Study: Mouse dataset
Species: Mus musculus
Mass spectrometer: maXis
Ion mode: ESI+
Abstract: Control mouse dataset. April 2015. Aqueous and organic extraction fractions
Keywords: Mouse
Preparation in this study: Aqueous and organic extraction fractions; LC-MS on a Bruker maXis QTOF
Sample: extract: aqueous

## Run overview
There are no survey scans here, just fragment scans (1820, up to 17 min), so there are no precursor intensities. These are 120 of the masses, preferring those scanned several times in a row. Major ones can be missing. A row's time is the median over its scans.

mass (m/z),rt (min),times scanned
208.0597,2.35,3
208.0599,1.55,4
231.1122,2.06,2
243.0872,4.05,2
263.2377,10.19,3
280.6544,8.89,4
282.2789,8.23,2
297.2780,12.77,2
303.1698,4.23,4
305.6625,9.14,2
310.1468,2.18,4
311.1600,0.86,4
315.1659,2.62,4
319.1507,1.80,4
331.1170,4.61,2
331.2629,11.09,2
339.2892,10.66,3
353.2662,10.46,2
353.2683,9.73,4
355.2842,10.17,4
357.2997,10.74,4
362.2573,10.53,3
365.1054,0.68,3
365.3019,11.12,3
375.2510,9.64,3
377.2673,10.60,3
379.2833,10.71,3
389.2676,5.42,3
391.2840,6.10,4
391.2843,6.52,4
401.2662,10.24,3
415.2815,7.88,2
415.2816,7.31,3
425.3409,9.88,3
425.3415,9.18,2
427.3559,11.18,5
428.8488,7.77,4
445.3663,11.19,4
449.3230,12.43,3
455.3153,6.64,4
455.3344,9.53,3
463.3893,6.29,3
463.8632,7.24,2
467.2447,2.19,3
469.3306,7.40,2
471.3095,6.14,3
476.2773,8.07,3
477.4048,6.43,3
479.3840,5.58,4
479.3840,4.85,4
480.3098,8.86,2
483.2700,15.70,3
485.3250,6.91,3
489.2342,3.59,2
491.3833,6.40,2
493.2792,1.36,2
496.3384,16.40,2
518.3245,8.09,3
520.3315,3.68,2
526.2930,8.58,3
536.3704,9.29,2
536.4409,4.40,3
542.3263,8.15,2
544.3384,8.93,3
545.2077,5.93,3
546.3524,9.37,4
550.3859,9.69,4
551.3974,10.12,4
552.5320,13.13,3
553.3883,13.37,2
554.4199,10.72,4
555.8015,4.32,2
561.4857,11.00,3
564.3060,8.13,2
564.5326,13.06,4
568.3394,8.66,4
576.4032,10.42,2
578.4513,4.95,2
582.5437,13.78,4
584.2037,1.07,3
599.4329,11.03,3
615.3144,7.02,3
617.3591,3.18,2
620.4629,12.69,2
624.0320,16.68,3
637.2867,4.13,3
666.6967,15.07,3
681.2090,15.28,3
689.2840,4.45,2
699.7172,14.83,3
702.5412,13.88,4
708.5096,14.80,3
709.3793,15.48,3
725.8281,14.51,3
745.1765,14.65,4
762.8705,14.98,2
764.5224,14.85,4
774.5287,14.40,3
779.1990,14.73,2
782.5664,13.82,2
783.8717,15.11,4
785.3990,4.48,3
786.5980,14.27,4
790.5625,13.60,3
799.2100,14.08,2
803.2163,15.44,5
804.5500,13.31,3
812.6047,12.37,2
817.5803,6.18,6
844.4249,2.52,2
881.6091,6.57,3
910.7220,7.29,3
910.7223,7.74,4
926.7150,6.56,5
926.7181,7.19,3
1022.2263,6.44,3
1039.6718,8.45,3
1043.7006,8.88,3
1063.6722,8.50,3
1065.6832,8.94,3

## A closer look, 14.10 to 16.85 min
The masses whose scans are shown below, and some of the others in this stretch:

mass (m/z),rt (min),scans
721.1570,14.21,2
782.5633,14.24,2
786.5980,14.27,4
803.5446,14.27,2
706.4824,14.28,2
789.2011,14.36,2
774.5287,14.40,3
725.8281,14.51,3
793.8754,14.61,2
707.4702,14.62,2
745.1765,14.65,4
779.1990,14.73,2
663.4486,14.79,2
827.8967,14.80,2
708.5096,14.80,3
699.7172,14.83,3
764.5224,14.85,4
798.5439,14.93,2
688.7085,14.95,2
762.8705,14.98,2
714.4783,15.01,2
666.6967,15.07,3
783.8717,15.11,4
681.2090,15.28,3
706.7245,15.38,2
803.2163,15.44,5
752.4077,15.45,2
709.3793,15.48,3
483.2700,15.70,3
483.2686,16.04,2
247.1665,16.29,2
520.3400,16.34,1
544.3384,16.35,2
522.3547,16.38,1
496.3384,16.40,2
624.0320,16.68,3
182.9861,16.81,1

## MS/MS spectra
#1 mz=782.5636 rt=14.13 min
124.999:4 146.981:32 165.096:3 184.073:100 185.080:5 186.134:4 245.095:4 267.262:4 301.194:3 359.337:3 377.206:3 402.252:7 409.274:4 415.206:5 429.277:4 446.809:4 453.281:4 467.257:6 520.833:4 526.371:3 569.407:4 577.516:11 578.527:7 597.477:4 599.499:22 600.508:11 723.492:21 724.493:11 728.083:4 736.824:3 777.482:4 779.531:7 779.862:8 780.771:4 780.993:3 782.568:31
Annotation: Composition C42H82NNaO8P+; not identified further. Estimated probability 0.97.
Peak assignments: 782.568 = precursor; 723.492 = C39H73NaO8P+ loss of C3H9N; 409.274 = C27H37O3+; 185.080 = C9H13O4+; 146.981 = C2H5NaO4P+

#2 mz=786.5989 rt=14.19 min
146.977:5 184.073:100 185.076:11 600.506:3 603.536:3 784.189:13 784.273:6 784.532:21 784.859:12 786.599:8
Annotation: Composition C44H85NO8P+; not identified further. Estimated probability 0.99. Class: Glycerophospholipids.
Peak assignments: 786.599 = precursor; 184.073 = C5H15NO4P+

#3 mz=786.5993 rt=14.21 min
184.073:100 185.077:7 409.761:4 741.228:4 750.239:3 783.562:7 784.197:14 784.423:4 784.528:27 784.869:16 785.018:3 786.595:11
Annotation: Level 3: PC 36:2 | C44H84NO8P | [M+H]+.
Peak assignments: 786.595 = precursor; 184.073 = C5H15NO4P+

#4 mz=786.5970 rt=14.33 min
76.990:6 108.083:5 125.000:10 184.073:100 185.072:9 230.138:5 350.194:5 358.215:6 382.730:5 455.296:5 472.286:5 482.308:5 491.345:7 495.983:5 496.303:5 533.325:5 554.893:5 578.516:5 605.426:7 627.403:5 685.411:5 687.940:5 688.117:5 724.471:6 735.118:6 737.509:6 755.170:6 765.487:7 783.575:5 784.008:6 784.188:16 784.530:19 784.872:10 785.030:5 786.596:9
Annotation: phosphatidylcholine; PC 36:2; C44H84NO8P; [M+H]+.
Peak assignments: 786.596 = precursor; 496.303 = C23H47NO8P+; 491.345 = C26H52O6P+; 358.215 = C25H28NO+; 350.194 = C19H28NO5+; 230.138 = C11H20NO4+; 184.073 = C5H15NO4P+; 125.000 = C2H6O4P+

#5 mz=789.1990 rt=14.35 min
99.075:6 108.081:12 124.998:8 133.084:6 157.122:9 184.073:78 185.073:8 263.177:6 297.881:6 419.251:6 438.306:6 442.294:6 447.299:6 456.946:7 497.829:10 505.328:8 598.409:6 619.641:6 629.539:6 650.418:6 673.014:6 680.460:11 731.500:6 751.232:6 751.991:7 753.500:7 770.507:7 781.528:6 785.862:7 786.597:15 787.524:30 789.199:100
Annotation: Fragments with one fitting formula: 157.122 C9H17O2+, 108.081 C7H10N+. No confident formula. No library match.

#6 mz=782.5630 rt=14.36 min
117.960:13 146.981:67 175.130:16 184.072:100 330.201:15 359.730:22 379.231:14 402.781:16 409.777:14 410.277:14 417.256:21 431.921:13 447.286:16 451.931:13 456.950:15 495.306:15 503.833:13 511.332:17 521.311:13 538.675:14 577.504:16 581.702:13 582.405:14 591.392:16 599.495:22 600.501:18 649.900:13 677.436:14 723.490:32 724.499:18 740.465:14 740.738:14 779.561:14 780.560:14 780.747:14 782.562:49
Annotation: Tentative composition C44H81NO8P+. This scan alone may not settle the call.

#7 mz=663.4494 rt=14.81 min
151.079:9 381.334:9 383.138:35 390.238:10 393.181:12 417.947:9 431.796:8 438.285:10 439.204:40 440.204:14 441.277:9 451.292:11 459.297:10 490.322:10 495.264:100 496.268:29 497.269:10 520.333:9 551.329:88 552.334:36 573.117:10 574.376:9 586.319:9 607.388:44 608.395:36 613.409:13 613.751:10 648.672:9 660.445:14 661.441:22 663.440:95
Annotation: [M+H]+ of C42H63O4P. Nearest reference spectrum Tris(2,4-di-tert-butylphenyl)phosphate, CC(C)(C)c1ccc(OP(=O)(Oc2ccc(C(C)(C)C)cc2C(C)(C)C)Oc2ccc(C(C)(C)C)cc2C(C)(C)C)c(C(C)(C)C)c1; the fit is partial, so an isomer is as likely. Belongs to Organic acids and derivatives / Organic phosphoric acids and derivatives.
Peak assignments: 608.395 = C38H57O4P+•; 607.388 = C38H56O4P+ loss of C4H8; 551.329 = C34H48O4P+; 495.264 = C30H40O4P+; 439.204 = C26H32O4P+; 383.138 = C22H24O4P+

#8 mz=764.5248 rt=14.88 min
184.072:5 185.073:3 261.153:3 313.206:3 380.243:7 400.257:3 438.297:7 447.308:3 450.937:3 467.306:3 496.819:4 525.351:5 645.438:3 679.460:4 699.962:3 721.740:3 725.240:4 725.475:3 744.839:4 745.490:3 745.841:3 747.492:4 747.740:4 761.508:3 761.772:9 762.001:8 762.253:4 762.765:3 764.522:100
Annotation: Level 4: C43H75NO8P+.
Peak assignments: 764.522 = precursor; 747.492 = C43H72O8P+ loss of NH3; 645.438 = C42H62O3P+; 525.351 = C26H54O8P+; 447.308 = C27H43O5+; 380.243 = C21H34NO5+; 184.072 = C5H15NO4P+

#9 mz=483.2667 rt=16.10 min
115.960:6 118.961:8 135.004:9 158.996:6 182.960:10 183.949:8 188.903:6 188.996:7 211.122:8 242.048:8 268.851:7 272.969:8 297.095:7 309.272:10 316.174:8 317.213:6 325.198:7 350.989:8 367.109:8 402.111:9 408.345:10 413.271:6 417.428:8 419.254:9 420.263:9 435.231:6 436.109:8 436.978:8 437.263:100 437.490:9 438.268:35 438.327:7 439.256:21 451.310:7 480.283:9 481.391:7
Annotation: Ranked ion formulas (unconfirmed): C24H39N2O8+, score 0.22. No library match.

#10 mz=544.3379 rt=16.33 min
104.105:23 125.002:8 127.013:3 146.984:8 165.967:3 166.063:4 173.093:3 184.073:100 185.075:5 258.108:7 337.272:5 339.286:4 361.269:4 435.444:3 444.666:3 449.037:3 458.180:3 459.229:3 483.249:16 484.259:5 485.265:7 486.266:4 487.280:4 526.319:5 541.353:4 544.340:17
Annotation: Composition C26H52NNaO7P+; not identified further. Estimated probability 0.96. Class: Glycerophospholipids. This ion alone may not settle the call.
Peak assignments: 544.340 = precursor; 485.265 = C23H43NaO7P+ loss of C3H9N; 337.272 = C21H37O3+; 146.984 = C4H4O4P+

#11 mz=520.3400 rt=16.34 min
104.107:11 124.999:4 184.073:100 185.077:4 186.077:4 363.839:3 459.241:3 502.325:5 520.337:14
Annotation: LPC 18:2, C26H50NO7P, [M+H]+; lysophosphatidylcholine by its class-specific fragments.
Peak assignments: 502.325 = C26H49NO6P+ loss of H2O; 184.073 = C5H15NO4P+; 104.107 = C5H14NO+

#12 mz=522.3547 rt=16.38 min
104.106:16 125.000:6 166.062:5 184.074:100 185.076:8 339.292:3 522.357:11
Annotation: LPC 18:1, C26H52NO7P, [M+H]+; lysophosphatidylcholine by its class-specific fragments.
Peak assignments: 522.357 = precursor; 184.074 = C5H15NO4P+; 166.062 = C5H13NO3P+; 125.000 = C2H6O4P+; 104.106 = C5H14NO+

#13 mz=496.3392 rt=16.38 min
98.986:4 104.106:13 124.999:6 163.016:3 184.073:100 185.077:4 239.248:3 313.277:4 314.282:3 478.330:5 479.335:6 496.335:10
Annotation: lysophosphatidylcholine; LPC 16:0; C24H50NO7P; [M+H]+.
Peak assignments: 496.335 = precursor; 478.330 = C24H49NO6P+ loss of H2O; 184.073 = C5H15NO4P+; 124.999 = C2H6O4P+; 104.106 = C5H14NO+

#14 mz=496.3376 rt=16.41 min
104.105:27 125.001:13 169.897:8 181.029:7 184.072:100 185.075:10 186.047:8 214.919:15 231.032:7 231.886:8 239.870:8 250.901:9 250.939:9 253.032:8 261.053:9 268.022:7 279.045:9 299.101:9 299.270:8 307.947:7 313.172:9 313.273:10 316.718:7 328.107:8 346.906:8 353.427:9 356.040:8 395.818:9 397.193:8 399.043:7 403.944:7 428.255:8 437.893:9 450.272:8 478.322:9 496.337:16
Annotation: Composition C24H51NO7P+; not identified further. Estimated probability 0.96.
Peak assignments: 496.337 = precursor; 313.273 = C19H37O3+; 184.072 = C5H15NO4P+

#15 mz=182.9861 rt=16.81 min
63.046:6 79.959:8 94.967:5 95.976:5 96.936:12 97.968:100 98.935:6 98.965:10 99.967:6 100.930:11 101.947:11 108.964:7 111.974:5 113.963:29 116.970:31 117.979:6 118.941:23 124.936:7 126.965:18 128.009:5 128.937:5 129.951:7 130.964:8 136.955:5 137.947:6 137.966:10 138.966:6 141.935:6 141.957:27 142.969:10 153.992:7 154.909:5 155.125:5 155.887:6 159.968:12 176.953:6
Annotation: Reads as inorganic or metal-containing ion. Estimated probability 0.65.

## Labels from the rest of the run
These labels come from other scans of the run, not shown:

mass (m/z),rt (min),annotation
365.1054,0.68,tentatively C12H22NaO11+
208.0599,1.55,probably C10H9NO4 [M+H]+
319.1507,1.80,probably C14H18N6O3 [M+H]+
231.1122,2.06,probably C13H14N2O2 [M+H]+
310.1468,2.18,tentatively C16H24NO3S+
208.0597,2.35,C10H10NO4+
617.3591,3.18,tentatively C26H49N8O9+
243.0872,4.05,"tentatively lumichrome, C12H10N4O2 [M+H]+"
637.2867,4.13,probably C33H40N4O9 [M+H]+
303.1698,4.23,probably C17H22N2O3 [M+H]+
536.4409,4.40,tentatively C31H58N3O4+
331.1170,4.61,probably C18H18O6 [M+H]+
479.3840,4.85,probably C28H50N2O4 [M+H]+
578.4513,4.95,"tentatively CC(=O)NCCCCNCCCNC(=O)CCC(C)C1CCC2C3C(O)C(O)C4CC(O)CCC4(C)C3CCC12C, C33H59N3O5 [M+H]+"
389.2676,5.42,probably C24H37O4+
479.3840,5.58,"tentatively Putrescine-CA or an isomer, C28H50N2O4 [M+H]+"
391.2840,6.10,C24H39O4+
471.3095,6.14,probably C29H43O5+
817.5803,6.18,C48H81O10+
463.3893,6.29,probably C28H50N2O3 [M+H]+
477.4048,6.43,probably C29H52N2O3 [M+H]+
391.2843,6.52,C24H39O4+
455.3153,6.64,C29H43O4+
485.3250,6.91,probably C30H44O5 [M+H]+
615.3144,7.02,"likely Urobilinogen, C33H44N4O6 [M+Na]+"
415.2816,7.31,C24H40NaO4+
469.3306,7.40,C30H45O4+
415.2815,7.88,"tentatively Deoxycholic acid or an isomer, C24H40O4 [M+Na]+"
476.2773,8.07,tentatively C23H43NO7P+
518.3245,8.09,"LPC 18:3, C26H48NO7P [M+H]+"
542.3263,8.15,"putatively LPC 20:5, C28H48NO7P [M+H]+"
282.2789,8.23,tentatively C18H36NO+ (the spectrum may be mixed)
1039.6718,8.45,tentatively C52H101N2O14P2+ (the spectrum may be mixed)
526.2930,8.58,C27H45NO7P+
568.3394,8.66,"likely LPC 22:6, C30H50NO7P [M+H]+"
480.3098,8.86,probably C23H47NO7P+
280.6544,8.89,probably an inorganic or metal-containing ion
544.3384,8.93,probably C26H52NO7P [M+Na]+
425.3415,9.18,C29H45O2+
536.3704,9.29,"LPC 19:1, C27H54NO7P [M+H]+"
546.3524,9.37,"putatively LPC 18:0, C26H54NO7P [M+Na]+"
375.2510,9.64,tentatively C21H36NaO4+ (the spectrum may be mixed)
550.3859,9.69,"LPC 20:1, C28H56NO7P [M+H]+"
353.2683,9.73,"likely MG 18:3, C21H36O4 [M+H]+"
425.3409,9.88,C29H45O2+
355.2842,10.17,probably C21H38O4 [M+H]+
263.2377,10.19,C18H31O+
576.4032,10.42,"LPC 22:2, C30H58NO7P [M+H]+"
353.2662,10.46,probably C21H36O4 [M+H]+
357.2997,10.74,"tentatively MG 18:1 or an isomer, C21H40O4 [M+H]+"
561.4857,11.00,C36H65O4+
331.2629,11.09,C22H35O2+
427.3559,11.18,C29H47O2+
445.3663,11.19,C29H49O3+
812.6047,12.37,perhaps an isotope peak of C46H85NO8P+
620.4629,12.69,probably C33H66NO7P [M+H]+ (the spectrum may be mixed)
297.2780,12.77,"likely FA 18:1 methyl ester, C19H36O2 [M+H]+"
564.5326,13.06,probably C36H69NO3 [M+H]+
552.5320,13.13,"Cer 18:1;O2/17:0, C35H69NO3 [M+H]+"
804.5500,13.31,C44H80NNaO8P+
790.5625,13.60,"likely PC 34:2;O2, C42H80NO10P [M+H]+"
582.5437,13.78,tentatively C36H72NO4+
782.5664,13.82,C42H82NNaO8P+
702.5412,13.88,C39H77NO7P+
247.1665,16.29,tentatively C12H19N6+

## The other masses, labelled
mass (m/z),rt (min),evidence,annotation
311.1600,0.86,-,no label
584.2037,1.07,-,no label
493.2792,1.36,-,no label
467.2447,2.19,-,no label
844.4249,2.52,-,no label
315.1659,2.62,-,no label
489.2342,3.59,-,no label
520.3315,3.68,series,"likely a PEG-type polymer or detergent, in a series 44.026 Da apart in neutral mass"
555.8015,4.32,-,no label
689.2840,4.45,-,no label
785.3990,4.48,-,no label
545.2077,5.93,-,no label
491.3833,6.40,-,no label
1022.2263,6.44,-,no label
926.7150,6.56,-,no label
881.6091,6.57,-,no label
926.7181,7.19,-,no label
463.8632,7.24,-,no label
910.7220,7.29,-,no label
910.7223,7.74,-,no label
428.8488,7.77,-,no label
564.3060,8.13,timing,probably [M+Na]+ of the molecule that gives 542.3263 (putatively LPC 20:5)
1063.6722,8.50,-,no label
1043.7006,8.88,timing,probably [2M+H]+ of the molecule that gives 544.3384 (C26H52NO7P)
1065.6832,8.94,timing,probably [2M+Na]+ of the molecule that gives 544.3384 (C26H52NO7P)
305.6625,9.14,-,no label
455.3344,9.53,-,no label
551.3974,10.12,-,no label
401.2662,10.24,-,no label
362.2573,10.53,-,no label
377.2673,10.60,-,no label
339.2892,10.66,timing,probably [M+H-H2O]+ of the molecule that gives 357.2997 (tentatively MG 18:1 or an isomer)
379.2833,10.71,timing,probably [M+Na]+ of the molecule that gives 357.2997 (tentatively MG 18:1 or an isomer)
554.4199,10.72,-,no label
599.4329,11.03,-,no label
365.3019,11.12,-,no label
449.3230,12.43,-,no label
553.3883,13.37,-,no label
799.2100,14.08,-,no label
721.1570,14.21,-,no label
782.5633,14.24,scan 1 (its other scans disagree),C42H82NNaO8P+
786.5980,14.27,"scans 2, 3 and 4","PC 36:2, C44H84NO8P [M+H]+"
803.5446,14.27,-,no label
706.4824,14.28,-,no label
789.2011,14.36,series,"likely a PEG-type polymer or detergent, in a series 44.026 Da apart in neutral mass"
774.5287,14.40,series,"likely a PEG-type polymer or detergent, in a series 44.026 Da apart in neutral mass"
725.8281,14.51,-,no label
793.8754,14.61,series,"likely a PEG-type polymer or detergent, in a series 44.026 Da apart in neutral mass"
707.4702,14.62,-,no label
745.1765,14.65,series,"likely a PEG-type polymer or detergent, in a series 44.026 Da apart in neutral mass"
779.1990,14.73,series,"likely a PEG-type polymer or detergent, in a series 44.026 Da apart in neutral mass"
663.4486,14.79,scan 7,"tentatively Tris(2,4-di-tert-butylphenyl)phosphate or an isomer, C42H63O4P [M+H]+, usually a lab contaminant"
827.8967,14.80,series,"likely a PEG-type polymer or detergent, in a series 44.026 Da apart in neutral mass"
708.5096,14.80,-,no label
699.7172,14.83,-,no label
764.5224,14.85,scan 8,"C43H75NO8P+, in a PEG-type series, so probably a contaminant"
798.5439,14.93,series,"likely a PEG-type polymer or detergent, in a series 44.026 Da apart in neutral mass"
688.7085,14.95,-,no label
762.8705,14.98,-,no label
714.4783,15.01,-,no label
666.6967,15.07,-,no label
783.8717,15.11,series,"likely a PEG-type polymer or detergent, in a series 44.026 Da apart in neutral mass"
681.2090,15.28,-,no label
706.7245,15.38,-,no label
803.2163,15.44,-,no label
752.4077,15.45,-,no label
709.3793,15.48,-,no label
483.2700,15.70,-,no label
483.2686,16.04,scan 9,no label
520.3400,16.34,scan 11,"LPC 18:2, C26H50NO7P [M+H]+"
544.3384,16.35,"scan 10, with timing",probably [M+Na]+ of the molecule that gives 522.3547 (LPC 18:1)
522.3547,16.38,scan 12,"LPC 18:1, C26H52NO7P [M+H]+"
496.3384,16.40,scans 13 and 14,"LPC 16:0, C24H50NO7P [M+H]+"
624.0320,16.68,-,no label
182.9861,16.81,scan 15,probably an inorganic or metal-containing ion

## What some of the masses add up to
- At 8.15 min, 2 masses probably come from one molecule, putatively LPC 20:5 (C28H48NO7P): 542.3263 [M+H]+ and 564.3060 [M+Na]+.
- At 8.93 min, 3 masses probably come from one molecule, C26H52NO7P: 544.3384 [M+Na]+, 1043.7006 [2M+H]+ and 1065.6832 [2M+Na]+.
- At 10.74 min, 3 masses probably come from one molecule, tentatively MG 18:1 or an isomer (C21H40O4): 357.2997 [M+H]+, 379.2833 [M+Na]+ and 339.2892 [M+H-H2O]+.
- At 16.38 min, 2 masses probably come from one molecule, LPC 18:1 (C26H52NO7P): 522.3547 [M+H]+ and 544.3384 [M+Na]+.